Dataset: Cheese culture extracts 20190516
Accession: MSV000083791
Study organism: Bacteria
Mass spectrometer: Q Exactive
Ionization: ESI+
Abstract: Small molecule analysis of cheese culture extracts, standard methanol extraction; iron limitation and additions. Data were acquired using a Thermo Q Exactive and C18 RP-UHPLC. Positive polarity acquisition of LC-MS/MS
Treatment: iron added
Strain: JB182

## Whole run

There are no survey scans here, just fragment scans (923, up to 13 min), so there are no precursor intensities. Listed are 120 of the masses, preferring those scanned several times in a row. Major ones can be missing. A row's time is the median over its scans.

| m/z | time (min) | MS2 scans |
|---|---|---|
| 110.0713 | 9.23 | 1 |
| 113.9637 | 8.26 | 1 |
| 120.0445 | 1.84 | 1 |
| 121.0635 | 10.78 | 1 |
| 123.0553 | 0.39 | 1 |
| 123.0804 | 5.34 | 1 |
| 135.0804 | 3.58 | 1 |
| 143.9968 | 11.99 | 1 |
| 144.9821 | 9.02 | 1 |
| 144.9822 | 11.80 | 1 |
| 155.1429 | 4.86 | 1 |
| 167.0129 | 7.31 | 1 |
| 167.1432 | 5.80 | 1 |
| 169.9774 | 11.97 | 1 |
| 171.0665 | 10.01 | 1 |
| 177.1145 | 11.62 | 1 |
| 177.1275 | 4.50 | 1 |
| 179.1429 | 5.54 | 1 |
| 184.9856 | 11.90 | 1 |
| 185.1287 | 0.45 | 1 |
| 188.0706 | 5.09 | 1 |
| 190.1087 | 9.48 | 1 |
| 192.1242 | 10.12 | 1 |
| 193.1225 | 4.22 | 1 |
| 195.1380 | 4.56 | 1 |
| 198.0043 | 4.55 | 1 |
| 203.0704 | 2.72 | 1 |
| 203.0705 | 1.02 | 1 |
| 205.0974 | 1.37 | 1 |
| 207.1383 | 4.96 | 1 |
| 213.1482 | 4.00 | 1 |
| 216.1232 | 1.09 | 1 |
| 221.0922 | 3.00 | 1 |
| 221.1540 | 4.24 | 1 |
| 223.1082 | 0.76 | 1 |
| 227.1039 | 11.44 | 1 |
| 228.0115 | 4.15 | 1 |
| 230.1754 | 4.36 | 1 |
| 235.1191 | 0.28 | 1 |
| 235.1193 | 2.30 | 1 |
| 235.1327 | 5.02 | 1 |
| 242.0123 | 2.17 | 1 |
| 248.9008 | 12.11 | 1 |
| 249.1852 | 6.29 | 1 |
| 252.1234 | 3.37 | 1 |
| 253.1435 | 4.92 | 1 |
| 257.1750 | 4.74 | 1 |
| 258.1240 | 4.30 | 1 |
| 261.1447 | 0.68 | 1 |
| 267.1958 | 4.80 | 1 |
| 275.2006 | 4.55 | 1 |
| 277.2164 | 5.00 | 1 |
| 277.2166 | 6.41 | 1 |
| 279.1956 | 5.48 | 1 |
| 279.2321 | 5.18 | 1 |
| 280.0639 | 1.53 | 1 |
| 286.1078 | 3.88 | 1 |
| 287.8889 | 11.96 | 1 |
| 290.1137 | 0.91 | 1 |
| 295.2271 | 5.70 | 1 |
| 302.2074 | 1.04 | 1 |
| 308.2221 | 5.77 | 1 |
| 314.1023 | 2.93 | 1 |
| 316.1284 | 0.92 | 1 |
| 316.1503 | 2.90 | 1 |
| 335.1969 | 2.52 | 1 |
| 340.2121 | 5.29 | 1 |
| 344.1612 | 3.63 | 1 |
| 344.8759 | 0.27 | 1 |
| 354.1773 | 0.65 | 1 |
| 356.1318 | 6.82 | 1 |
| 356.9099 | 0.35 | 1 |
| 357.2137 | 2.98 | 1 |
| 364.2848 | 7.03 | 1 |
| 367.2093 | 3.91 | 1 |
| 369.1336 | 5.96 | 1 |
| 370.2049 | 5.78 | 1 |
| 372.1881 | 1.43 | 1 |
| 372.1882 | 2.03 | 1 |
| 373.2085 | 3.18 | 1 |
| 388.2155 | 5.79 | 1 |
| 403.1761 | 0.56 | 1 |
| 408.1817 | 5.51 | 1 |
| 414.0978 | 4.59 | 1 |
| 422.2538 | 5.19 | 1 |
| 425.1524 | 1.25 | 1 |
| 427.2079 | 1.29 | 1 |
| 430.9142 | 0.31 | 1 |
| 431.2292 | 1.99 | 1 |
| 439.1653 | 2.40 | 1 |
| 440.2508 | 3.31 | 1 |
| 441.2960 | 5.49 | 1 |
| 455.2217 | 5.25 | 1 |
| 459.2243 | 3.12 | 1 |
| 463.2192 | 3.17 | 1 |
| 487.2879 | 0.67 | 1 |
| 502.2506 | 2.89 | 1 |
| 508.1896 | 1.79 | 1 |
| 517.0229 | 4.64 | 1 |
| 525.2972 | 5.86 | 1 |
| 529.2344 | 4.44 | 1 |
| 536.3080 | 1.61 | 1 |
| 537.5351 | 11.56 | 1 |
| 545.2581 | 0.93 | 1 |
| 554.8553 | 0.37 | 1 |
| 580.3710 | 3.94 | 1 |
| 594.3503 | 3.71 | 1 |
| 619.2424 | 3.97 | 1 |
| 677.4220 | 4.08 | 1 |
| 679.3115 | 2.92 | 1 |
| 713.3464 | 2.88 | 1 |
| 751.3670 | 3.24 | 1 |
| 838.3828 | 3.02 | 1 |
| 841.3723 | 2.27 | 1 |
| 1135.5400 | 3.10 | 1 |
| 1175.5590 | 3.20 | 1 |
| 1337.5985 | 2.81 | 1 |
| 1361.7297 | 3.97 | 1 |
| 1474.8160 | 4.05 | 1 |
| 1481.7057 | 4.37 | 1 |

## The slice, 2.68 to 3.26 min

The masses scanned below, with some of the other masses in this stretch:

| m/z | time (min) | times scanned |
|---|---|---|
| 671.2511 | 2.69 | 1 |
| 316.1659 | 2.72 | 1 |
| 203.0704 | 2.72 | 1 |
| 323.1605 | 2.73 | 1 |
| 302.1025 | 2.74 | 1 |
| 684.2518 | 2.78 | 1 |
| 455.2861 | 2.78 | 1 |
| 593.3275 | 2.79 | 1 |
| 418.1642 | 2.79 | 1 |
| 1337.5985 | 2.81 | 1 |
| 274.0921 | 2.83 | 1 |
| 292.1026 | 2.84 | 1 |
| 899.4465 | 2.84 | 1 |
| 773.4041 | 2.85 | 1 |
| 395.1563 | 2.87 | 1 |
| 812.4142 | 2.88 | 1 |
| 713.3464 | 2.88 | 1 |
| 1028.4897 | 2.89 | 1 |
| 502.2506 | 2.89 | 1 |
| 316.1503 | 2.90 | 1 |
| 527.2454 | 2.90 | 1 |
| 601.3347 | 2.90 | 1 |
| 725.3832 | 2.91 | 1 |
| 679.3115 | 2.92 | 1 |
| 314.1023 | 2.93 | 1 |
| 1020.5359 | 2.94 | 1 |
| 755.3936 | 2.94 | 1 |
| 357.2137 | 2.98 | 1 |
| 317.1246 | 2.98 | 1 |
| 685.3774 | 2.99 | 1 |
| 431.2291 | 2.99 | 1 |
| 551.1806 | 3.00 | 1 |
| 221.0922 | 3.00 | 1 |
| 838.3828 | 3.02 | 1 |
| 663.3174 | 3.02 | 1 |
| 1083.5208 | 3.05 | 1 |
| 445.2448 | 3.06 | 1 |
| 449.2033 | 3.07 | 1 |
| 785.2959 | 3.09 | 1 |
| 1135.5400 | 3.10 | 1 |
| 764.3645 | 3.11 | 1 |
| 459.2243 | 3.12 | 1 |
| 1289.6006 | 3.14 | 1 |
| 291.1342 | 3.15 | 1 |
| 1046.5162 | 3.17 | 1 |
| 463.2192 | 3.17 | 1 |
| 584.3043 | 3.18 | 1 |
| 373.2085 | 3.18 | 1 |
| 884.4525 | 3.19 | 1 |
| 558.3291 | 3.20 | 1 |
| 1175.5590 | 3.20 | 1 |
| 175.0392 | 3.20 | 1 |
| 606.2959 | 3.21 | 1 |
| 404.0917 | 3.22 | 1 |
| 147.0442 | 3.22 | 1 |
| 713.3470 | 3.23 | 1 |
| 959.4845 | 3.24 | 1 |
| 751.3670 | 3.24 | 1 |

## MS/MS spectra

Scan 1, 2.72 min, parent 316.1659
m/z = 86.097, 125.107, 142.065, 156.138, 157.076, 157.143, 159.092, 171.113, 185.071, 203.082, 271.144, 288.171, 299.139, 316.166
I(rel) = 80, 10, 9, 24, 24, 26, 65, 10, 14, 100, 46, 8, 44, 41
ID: Ion formula C17H22N3O3+; adduct and structure open. Confidence 0.98.
Peak formulas, by exact mass: 86.097 C5H12N+ | 125.107 C7H13N2+ (C10H9NO3 lost) | 142.065 C10H8N+ (C7H14N2O3 lost) | 156.138 C9H18NO+ (C8H4N2O2 lost) | 157.076 C10H9N2+ (C7H13NO3 lost) | 159.092 C10H11N2+ (C7H11NO3 lost) | 171.113 C8H15N2O2+ (C9H7NO lost) | 185.071 C11H9N2O+ (C6H13NO2 lost) | 203.082 C11H11N2O2+ (C6H11NO lost) | 271.144 C16H19N2O2+ (CH3NO lost) | 288.171 C16H22N3O2+ (CO lost) | 299.139 C17H19N2O3+ (NH3 lost) | 316.166 C17H22N3O3+ (precursor)

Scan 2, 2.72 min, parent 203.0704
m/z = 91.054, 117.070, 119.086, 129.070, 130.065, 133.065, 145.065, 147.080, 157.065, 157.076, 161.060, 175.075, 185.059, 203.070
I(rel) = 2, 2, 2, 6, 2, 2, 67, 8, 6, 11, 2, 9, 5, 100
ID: Ion formula C12H11O3+; adduct and structure open. Confidence 1.00.
Peak formulas, by exact mass: 129.070 C10H9+ (C2H2O3 lost) | 145.065 C10H9O+ (C2H2O2 lost) | 147.080 C10H11O+ (C2O2 lost) | 157.065 C11H9O+ (CH2O2 lost) | 175.075 C11H11O2+ (CO lost) | 203.070 C12H11O3+ (precursor)

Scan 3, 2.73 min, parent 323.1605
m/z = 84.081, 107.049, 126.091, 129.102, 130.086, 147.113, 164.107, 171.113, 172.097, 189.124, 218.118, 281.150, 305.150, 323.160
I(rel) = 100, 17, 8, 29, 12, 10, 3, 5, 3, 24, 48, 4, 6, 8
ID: Ion C16H23N2O5+, likely [M+H]+ of C16H22N2O5; structure open. Confidence 1.00. Class: Carboxylic acids and derivatives.
Ranked candidates for C16H22N2O5 [M+H]+: 0.15 CC(=O)NC(CCCCNC(=O)Cc1ccc(O)cc1)C(=O)O (in silico) | 0.85 other
Peak formulas, by exact mass: 84.081 C5H10N+ | 107.049 C7H7O+ | 126.091 C7H12NO+ (C9H11NO4 lost) | 129.102 C6H13N2O+ (C10H10O4 lost) | 130.086 C6H12NO2+ (C10H11NO3 lost) | 147.113 C6H15N2O2+ (C10H8O3 lost) | 171.113 C8H15N2O2+ (C8H8O3 lost) | 189.124 C8H17N2O3+ (C8H6O2 lost) | 218.118 C13H16NO2+ (C3H7NO3 lost) | 305.150 C16H21N2O4+ (H2O lost) | 323.160 C16H23N2O5+ (precursor)

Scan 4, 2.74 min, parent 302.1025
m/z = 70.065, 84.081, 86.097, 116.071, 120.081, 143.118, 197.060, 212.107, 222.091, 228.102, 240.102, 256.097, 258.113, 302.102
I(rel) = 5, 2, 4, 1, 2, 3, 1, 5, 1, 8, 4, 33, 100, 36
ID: Tentative composition C16H16NO5+. Confidence 0.85.
Peak formulas, by exact mass: 70.065 C4H8N+ | 212.107 C14H14NO+ (C2H2O4 lost) | 228.102 C14H14NO2+ (C2H2O3 lost) | 256.097 C15H14NO3+ (CH2O2 lost) | 258.113 C15H16NO3+ (CO2 lost) | 302.102 C16H16NO5+ (precursor)

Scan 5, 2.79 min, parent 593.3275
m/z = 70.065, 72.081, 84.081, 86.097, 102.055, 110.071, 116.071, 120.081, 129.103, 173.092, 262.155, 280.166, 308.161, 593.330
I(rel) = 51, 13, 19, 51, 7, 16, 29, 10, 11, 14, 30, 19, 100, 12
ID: Fragments with one fitting formula: 173.092 C7H13N2O3+, 129.103 C6H13N2O+, 120.081 C8H10N+, 116.071 C5H10NO2+, 110.071 C5H8N3+, 102.055 C4H8NO2+, 86.097 C5H12N+, 84.081 C5H10N+, 72.081 C4H10N+, 70.065 C4H8N+. Tentative formulas, best first: C26H46N6NaO8+ 0.26.

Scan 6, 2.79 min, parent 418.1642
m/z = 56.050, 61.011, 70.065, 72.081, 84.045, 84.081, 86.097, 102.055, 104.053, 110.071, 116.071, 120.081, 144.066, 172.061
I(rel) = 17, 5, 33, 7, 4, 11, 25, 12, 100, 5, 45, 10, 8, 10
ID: Ion C17H28N3O7S+, likely [M+H]+ of C17H27N3O7S; structure open. Confidence 0.77. Class: Carboxylic acids and derivatives.
Peak formulas, by exact mass: 56.050 C3H6N+ | 61.011 C2H5S+ | 70.065 C4H8N+ | 72.081 C4H10N+ | 84.045 C4H6NO+ | 84.081 C5H10N+ | 86.097 C5H12N+ | 102.055 C4H8NO2+ | 104.053 C4H10NS+ | 110.071 C5H8N3+ | 116.071 C5H10NO2+ | 120.081 C8H10N+ | 144.066 C6H10NO3+ | 172.061 C7H10NO4+

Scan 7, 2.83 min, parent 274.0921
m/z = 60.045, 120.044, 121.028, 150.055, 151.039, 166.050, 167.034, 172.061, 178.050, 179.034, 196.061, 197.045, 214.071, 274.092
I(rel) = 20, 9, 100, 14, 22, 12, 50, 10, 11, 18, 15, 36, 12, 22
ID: Ion formula C11H16NO7+; adduct and structure open. Confidence 1.00.
Peak formulas, by exact mass: 60.045 C2H6NO+ | 120.044 C7H6NO+ (C4H10O6 lost) | 121.028 C7H5O2+ (C4H11NO5 lost) | 150.055 C8H8NO2+ (C3H8O5 lost) | 151.039 C8H7O3+ (C3H9NO4 lost) | 166.050 C8H8NO3+ (C3H8O4 lost) | 167.034 C8H7O4+ (C3H9NO3 lost) | 172.061 C7H10NO4+ (C4H6O3 lost) | 178.050 C9H8NO3+ | 179.034 C9H7O4+ | 196.061 C9H10NO4+ (C2H6O3 lost) | 197.045 C9H9O5+ (C2H7NO2 lost) | 214.071 C9H12NO5+ (C2H4O2 lost) | 274.092 C11H16NO7+ (precursor)

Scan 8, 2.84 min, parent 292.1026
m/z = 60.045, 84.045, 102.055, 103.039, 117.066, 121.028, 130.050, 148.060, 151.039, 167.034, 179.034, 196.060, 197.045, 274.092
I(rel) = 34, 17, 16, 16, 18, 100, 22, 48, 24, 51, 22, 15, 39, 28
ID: Ion formula C11H18NO8+; adduct and structure open. Confidence 1.00. Class: Organooxygen compounds.
Peak formulas, by exact mass: 60.045 C2H6NO+ | 84.045 C4H6NO+ | 102.055 C4H8NO2+ (C7H10O6 lost) | 103.039 C4H7O3+ (C7H11NO5 lost) | 121.028 C7H5O2+ | 130.050 C5H8NO3+ (C6H10O5 lost) | 148.060 C5H10NO4+ (C6H8O4 lost) | 151.039 C8H7O3+ | 167.034 C8H7O4+ | 179.034 C9H7O4+ | 196.060 C9H10NO4+ | 197.045 C9H9O5+ | 274.092 C11H16NO7+ (H2O lost)

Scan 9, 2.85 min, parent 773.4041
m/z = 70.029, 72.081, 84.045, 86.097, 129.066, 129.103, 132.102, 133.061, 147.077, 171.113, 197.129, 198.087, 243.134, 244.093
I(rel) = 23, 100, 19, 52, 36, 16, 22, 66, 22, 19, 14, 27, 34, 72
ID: Ion C33H57N8O13+, likely [M+H]+ of C33H56N8O13; structure open. Confidence 0.92.
Peak formulas, by exact mass: 70.029 C3H4NO+ | 72.081 C4H10N+ | 84.045 C4H6NO+ | 86.097 C5H12N+ | 129.066 C5H9N2O2+ | 129.103 C6H13N2O+ | 132.102 C6H14NO2+ | 133.061 C4H9N2O3+ | 147.077 C5H11N2O3+ | 171.113 C8H15N2O2+ | 197.129 C10H17N2O2+ | 198.087 C8H12N3O3+ | 243.134 C11H19N2O4+ | 244.093 C9H14N3O5+

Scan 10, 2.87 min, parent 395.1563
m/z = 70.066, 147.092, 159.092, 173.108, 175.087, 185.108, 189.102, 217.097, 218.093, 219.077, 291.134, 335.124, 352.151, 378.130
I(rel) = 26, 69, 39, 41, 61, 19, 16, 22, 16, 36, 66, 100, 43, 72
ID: Ion formula C17H23N4O7+; adduct and structure open. Confidence 0.93.
Peak formulas, by exact mass: 70.066 C4H8N+ | 147.092 C9H11N2+ | 159.092 C10H11N2+ | 173.108 C11H13N2+ | 175.087 C10H11N2O+ | 185.108 C12H13N2+ | 189.102 C11H13N2O+ | 217.097 C12H13N2O2+ (C5H10N2O5 lost) | 218.093 C11H12N3O2+ (C6H11NO5 lost) | 219.077 C11H11N2O3+ (C6H12N2O4 lost) | 291.134 C15H19N2O4+ (C2H4N2O3 lost) | 335.124 C16H19N2O6+ (CH4N2O lost) | 352.151 C16H22N3O6+ (HNCO lost) | 378.130 C17H20N3O7+ (NH3 lost)

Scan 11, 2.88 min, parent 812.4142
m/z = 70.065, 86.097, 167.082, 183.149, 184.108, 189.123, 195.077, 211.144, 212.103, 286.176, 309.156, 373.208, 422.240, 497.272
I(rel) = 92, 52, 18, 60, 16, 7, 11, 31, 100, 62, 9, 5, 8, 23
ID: Ion formula C35H58N9O13+; adduct and structure open. Confidence 0.94.
Peak formulas, by exact mass: 70.065 C4H8N+ | 86.097 C5H12N+ | 167.082 C8H11N2O2+ | 183.149 C10H19N2O+ | 184.108 C8H14N3O2+ | 189.123 C8H17N2O3+ | 195.077 C9H11N2O3+ | 211.144 C11H19N2O2+ | 212.103 C9H14N3O3+ | 286.176 C13H24N3O4+ | 309.156 C14H21N4O4+

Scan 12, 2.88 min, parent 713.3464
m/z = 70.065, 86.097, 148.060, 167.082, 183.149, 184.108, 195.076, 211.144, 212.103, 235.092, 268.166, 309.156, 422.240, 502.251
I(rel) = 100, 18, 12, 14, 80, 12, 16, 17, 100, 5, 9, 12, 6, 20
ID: Ion C30H49N8O12+, likely [M+H]+ of C30H48N8O12; structure open. Confidence 0.97. Class: Polypeptides.
Peak formulas, by exact mass: 70.065 C4H8N+ | 86.097 C5H12N+ | 148.060 C5H10NO4+ | 167.082 C8H11N2O2+ | 183.149 C10H19N2O+ | 184.108 C8H14N3O2+ | 195.076 C9H11N2O3+ | 211.144 C11H19N2O2+ | 212.103 C9H14N3O3+ | 235.092 C8H15N2O6+ | 268.166 C13H22N3O3+ | 309.156 C14H21N4O4+ | 502.251 C21H36N5O9+

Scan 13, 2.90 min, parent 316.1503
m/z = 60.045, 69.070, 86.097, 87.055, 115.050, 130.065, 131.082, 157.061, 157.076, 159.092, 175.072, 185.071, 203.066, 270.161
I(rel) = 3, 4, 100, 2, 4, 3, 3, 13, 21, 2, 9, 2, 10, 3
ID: Tentative composition C13H22N3O6+. Confidence 0.51.
Peak formulas, by exact mass: 69.070 C5H9+ | 86.097 C5H12N+ | 115.050 C4H7N2O2+ | 157.061 C6H9N2O3+ (C7H13NO3 lost) | 157.076 C10H9N2+ | 175.072 C6H11N2O4+ (C7H11NO2 lost) | 203.066 C7H11N2O5+ (C6H11NO lost)

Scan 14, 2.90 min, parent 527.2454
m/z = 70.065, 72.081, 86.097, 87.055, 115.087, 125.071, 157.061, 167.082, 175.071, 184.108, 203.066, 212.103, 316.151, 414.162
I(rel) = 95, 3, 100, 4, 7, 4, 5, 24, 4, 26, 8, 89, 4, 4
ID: Ion C22H35N6O9+, likely [M+H]+ of C22H34N6O9; structure open. Confidence 0.92.
Peak formulas, by exact mass: 70.065 C4H8N+ | 86.097 C5H12N+ | 115.087 C5H11N2O+ | 125.071 C6H9N2O+ | 157.061 C6H9N2O3+ | 167.082 C8H11N2O2+ | 184.108 C8H14N3O2+ | 203.066 C7H11N2O5+ | 212.103 C9H14N3O3+ | 414.162 C16H24N5O8+ (C6H11NO lost)

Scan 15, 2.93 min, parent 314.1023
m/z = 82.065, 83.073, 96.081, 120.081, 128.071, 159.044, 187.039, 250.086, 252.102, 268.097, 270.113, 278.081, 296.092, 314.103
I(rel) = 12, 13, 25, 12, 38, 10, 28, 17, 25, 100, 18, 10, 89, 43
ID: Ion C17H16NO5+, likely [M+H]+ of C17H15NO5; structure open. Confidence 0.94.
Peak formulas, by exact mass: 82.065 C5H8N+ | 96.081 C6H10N+ | 120.081 C8H10N+ (C9H6O5 lost) | 128.071 C6H10NO2+ (C11H6O3 lost) | 159.044 C10H7O2+ (C7H9NO3 lost) | 187.039 C11H7O3+ (C6H9NO2 lost) | 250.086 C16H12NO2+ (CH2O2 + H2O lost) | 252.102 C16H14NO2+ (CH2O3 lost) | 268.097 C16H14NO3+ (CH2O2 lost) | 270.113 C16H16NO3+ (CO2 lost) | 278.081 C17H12NO3+ (2 H2O lost) | 296.092 C17H14NO4+ (H2O lost) | 314.103 C17H16NO5+ (precursor)

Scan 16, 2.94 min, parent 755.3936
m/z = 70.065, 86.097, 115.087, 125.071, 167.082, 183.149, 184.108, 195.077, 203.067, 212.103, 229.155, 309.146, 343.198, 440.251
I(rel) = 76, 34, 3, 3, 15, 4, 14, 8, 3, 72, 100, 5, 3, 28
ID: Ion C33H55N8O12+, likely [M+H]+ of C33H54N8O12; structure open. Confidence 0.95.
Peak formulas, by exact mass: 70.065 C4H8N+ | 86.097 C5H12N+ | 167.082 C8H11N2O2+ | 183.149 C10H19N2O+ | 184.108 C8H14N3O2+ | 195.077 C9H11N2O3+ | 212.103 C9H14N3O3+ | 229.155 C11H21N2O3+

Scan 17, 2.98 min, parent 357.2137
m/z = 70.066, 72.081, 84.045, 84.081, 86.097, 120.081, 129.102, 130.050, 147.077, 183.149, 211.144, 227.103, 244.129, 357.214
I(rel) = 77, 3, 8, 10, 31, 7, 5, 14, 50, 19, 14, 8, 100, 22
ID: Ion C16H29N4O5+, likely [M+H]+ of C16H28N4O5; structure open. Confidence 0.99.
Ranked candidates for C16H28N4O5 [M+H]+: 0.24 Leu-Pro-Gln, CC(C)CC(N)C(=O)N1CCCC1C(=O)NC(CCC(N)=O)C(=O)O | 0.15 Ile-Pro-Gln, CCC(C)C(N)C(=O)N1CCCC1C(=O)NC(CCC(N)=O)C(=O)O | 0.61 other
Peak formulas, by exact mass: 70.066 C4H8N+ | 84.045 C4H6NO+ | 84.081 C5H10N+ | 86.097 C5H12N+ | 120.081 C8H10N+ | 129.102 C6H13N2O+ | 130.050 C5H8NO3+ | 147.077 C5H11N2O3+ | 183.149 C10H19N2O+ (C6H10N2O4 lost) | 211.144 C11H19N2O2+ (C5H10N2O3 lost) | 227.103 C10H15N2O4+ (C6H14N2O lost) | 244.129 C10H18N3O4+ (C6H11NO lost) | 357.214 C16H29N4O5+ (precursor)

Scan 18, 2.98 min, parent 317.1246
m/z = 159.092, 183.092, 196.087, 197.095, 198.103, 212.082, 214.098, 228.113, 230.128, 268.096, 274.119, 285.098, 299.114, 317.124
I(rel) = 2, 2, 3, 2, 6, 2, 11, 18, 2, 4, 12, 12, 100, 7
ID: Ion C15H17N4O4+, likely [M+H]+ of C15H16N4O4; structure open. Confidence 0.97. Class: Pteridines and derivatives.
Peak formulas, by exact mass: 198.103 C12H12N3+ (C3H5NO4 lost) | 214.098 C12H12N3O+ (C3H5NO3 lost) | 228.113 C13H14N3O+ (C2H3NO3 lost) | 274.119 C14H16N3O3+ (HNCO lost) | 285.098 C14H13N4O3+ (CH4O lost) | 299.114 C15H15N4O3+ (H2O lost) | 317.124 C15H17N4O4+ (precursor)

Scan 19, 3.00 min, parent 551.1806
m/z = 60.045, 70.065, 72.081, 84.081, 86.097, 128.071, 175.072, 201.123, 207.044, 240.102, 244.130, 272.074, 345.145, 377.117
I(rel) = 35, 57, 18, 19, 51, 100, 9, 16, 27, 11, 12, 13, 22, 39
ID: Fragments with one fitting formula: 128.071 C6H10NO2+, 86.097 C5H12N+, 84.081 C5H10N+, 72.081 C4H10N+, 70.065 C4H8N+, 60.045 C2H6NO+. Tentative formulas, best first: C24H31N4O9S+ 0.10.

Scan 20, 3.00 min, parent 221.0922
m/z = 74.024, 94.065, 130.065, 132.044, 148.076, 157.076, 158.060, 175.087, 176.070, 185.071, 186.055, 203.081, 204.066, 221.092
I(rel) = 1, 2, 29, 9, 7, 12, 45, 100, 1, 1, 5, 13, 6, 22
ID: Ion formula C11H13N2O3+; adduct and structure open. Confidence 1.00. Class: Indoles and derivatives.
Peak formulas, by exact mass: 130.065 C9H8N+ (C2H5NO3 lost) | 132.044 C8H6NO+ (C3H7NO2 lost) | 148.076 C9H10NO+ (C2H3NO2 lost) | 157.076 C10H9N2+ (CH2O2 + H2O lost) | 158.060 C10H8NO+ (CH5NO2 lost) | 175.087 C10H11N2O+ (CH2O2 lost) | 186.055 C11H8NO2+ (H2O + NH3 lost) | 203.081 C11H11N2O2+ (H2O lost) | 204.066 C11H10NO3+ (NH3 lost) | 221.092 C11H13N2O3+ (precursor)

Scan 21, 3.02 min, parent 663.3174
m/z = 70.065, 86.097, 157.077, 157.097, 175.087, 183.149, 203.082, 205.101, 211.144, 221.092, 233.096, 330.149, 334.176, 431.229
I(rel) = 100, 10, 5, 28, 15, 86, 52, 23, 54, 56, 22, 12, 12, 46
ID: Ion C31H47N6O8S+, likely [M+H]+ of C31H46N6O8S; structure open. Confidence 0.97.
Peak formulas, by exact mass: 70.065 C4H8N+ | 86.097 C5H12N+ | 157.097 C7H13N2O2+ | 175.087 C10H11N2O+ | 183.149 C10H19N2O+ | 203.082 C11H11N2O2+ | 211.144 C11H19N2O2+ | 221.092 C11H13N2O3+ | 334.176 C17H24N3O4+

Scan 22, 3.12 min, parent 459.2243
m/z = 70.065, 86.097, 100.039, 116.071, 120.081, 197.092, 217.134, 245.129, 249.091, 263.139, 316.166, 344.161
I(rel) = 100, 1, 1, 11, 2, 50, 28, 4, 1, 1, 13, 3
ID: Ion C23H31N4O6+, likely [M+H]+ of C23H30N4O6; structure open. Confidence 1.00. Class: Polypeptides.
Ranked candidates for C23H30N4O6 [M+H]+: 0.22 CC(=O)NCC(=O)N1CCCC1C(=O)NC(Cc1ccccc1)C(=O)N1CCCC1C(=O)O (in silico) | 0.78 other
Peak formulas, by exact mass: 70.065 C4H8N+ | 116.071 C5H10NO2+ | 197.092 C9H13N2O3+ | 217.134 C13H17N2O+ | 316.166 C17H22N3O3+ (C6H9NO3 lost)

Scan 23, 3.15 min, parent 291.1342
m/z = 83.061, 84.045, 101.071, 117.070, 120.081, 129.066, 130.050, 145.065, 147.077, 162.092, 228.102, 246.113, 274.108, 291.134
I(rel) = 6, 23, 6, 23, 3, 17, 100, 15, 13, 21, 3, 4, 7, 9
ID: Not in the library, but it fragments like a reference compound (NC(=O)CCC(NC(=O)CCc1ccccc1)C(=O)O) offset by +12.0000 = +C. That gives C15H18N2O4 ([M+H]+).
Peak formulas, by exact mass: 83.061 C4H7N2+ | 84.045 C4H6NO+ | 101.071 C4H9N2O+ (C11H10O3 lost) | 117.070 C9H9+ (C6H10N2O4 lost) | 129.066 C5H9N2O2+ (C10H10O2 lost) | 130.050 C5H8NO3+ (C10H11NO lost) | 145.065 C10H9O+ (C5H10N2O3 lost) | 147.077 C5H11N2O3+ (C10H8O lost) | 162.092 C10H12NO+ (C5H7NO3 lost) | 274.108 C15H16NO4+ (NH3 lost) | 291.134 C15H19N2O4+ (precursor)

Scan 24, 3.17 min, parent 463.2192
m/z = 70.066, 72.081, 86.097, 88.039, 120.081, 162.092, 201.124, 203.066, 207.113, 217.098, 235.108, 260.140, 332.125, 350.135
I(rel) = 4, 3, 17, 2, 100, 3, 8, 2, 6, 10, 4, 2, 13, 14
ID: Ion C22H31N4O7+, likely [M+H]+ of C22H30N4O7; structure open. Confidence 0.97. Class: Carboxylic acids and derivatives.
Ranked candidates for C22H30N4O7 [M+H]+: 0.11 CCC(C)C1NC(=O)C(CC(=O)O)NC(=O)C(CO)NC(=O)C(Cc2ccccc2)NC1=O (in silico) | 0.09 CCC(C)C1NC(=O)C(Cc2ccccc2)NC(=O)C(CO)NC(=O)C(CC(=O)O)NC1=O (in silico) | 0.80 other
Peak formulas, by exact mass: 86.097 C5H12N+ | 120.081 C8H10N+ | 201.124 C9H17N2O3+ | 207.113 C11H15N2O2+ | 217.098 C12H13N2O2+ | 235.108 C12H15N2O3+ | 332.125 C16H18N3O5+ (C6H13NO2 lost) | 350.135 C16H20N3O6+ (C6H11NO lost)

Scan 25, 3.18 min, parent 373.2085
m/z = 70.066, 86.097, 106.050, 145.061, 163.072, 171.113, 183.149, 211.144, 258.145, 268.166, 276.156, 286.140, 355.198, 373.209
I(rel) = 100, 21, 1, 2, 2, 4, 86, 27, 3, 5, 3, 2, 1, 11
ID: Ion formula C16H29N4O6+; adduct and structure open. Confidence 1.00. Class: Polypeptides.
Peak formulas, by exact mass: 70.066 C4H8N+ | 86.097 C5H12N+ | 171.113 C8H15N2O2+ | 183.149 C10H19N2O+ (C6H10N2O5 lost) | 211.144 C11H19N2O2+ (C5H10N2O4 lost) | 268.166 C13H22N3O3+ (C3H7NO3 lost) | 373.209 C16H29N4O6+ (precursor)

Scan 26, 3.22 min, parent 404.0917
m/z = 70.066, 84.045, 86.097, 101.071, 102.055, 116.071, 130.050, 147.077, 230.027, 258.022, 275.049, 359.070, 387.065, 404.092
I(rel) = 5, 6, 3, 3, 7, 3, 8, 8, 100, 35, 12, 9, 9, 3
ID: Level 4: C18H17N3O6S | [M+H]+.
Peak formulas, by exact mass: 70.066 C4H8N+ | 84.045 C4H6NO+ | 102.055 C4H8NO2+ | 130.050 C5H8NO3+ | 147.077 C5H11N2O3+ | 230.027 C12H8NO2S+ (C6H10N2O4 lost) | 258.022 C13H8NO3S+ (C5H10N2O3 lost) | 275.049 C13H11N2O3S+ (C5H7NO3 lost) | 359.070 C17H15N2O5S+ (CH3NO lost) | 387.065 C18H15N2O6S+ (NH3 lost) | 404.092 C18H18N3O6S+ (precursor)

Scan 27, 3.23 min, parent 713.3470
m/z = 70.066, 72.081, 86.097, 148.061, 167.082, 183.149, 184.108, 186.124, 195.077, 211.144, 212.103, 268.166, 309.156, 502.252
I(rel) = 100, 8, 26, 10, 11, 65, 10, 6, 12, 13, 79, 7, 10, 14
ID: Ion C30H49N8O12+, likely [M+H]+ of C30H48N8O12; structure open. Confidence 0.97. Class: Polypeptides.
Peak formulas, by exact mass: 70.066 C4H8N+ | 72.081 C4H10N+ | 86.097 C5H12N+ | 148.061 C5H10NO4+ | 167.082 C8H11N2O2+ | 183.149 C10H19N2O+ | 184.108 C8H14N3O2+ | 186.124 C8H16N3O2+ | 195.077 C9H11N2O3+ | 211.144 C11H19N2O2+ | 212.103 C9H14N3O3+ | 268.166 C13H22N3O3+ | 309.156 C14H21N4O4+ | 502.252 C21H36N5O9+

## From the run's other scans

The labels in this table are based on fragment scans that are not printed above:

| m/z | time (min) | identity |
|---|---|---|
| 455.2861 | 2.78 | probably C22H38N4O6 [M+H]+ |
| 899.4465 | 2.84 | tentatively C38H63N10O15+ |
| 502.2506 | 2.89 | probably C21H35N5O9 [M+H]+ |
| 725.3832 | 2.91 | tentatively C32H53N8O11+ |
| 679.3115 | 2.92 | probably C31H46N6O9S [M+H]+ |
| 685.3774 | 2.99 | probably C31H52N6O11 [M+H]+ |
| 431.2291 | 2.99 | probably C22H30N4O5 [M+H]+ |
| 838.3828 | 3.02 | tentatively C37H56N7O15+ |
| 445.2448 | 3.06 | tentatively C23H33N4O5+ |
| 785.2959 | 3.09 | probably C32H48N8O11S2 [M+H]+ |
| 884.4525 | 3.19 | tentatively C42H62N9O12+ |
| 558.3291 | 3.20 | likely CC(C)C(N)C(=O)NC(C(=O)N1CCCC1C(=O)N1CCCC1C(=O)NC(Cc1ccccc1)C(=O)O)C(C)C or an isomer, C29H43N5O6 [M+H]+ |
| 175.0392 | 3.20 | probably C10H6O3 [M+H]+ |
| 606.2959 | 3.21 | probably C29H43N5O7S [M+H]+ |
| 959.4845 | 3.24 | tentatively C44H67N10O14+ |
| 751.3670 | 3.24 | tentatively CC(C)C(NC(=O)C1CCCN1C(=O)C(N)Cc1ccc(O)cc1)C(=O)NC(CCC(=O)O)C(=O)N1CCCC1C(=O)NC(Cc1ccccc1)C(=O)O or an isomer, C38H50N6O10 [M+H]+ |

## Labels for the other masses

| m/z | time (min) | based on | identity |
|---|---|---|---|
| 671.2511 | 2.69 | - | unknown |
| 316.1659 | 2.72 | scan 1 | C17H22N3O3+ |
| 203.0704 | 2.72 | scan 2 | C12H11O3+ |
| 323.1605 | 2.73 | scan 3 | probably C16H22N2O5 [M+H]+ |
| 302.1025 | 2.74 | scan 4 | tentatively C16H16NO5+ |
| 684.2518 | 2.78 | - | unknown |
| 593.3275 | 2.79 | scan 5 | unknown |
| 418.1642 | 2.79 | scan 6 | probably C17H27N3O7S [M+H]+ |
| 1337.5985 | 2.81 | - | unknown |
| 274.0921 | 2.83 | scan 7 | C11H16NO7+ |
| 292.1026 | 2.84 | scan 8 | C11H18NO8+ |
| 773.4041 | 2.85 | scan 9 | probably C33H56N8O13 [M+H]+ |
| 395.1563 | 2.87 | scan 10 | C17H23N4O7+ |
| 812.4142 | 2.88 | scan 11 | C35H58N9O13+ |
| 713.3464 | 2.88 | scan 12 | probably C30H48N8O12 [M+H]+ |
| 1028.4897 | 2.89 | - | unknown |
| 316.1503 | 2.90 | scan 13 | tentatively C13H22N3O6+ |
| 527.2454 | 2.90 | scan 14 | probably C22H34N6O9 [M+H]+ |
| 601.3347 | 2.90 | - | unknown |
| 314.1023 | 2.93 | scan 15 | probably C17H15NO5 [M+H]+ |
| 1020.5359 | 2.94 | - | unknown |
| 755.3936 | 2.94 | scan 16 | probably C33H54N8O12 [M+H]+ |
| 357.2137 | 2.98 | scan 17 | probably C16H28N4O5 [M+H]+ |
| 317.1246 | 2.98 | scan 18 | probably C15H16N4O4 [M+H]+ |
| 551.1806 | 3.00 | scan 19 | unknown |
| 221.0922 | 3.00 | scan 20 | C11H13N2O3+ |
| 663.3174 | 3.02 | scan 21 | probably C31H46N6O8S [M+H]+ |
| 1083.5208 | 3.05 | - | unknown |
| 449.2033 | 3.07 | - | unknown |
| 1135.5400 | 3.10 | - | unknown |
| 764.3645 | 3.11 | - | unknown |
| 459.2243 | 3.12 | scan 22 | probably C23H30N4O6 [M+H]+ |
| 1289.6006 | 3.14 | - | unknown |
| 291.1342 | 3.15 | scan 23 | probably C15H18N2O4 [M+H]+ |
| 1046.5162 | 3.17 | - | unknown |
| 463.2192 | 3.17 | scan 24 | probably C22H30N4O7 [M+H]+ |
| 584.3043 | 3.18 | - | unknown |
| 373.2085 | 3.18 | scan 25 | C16H29N4O6+ |
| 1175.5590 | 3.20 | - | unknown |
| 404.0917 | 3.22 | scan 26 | probably C18H17N3O6S [M+H]+ |
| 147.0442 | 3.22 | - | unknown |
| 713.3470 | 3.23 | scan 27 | probably C30H48N8O12 [M+H]+ |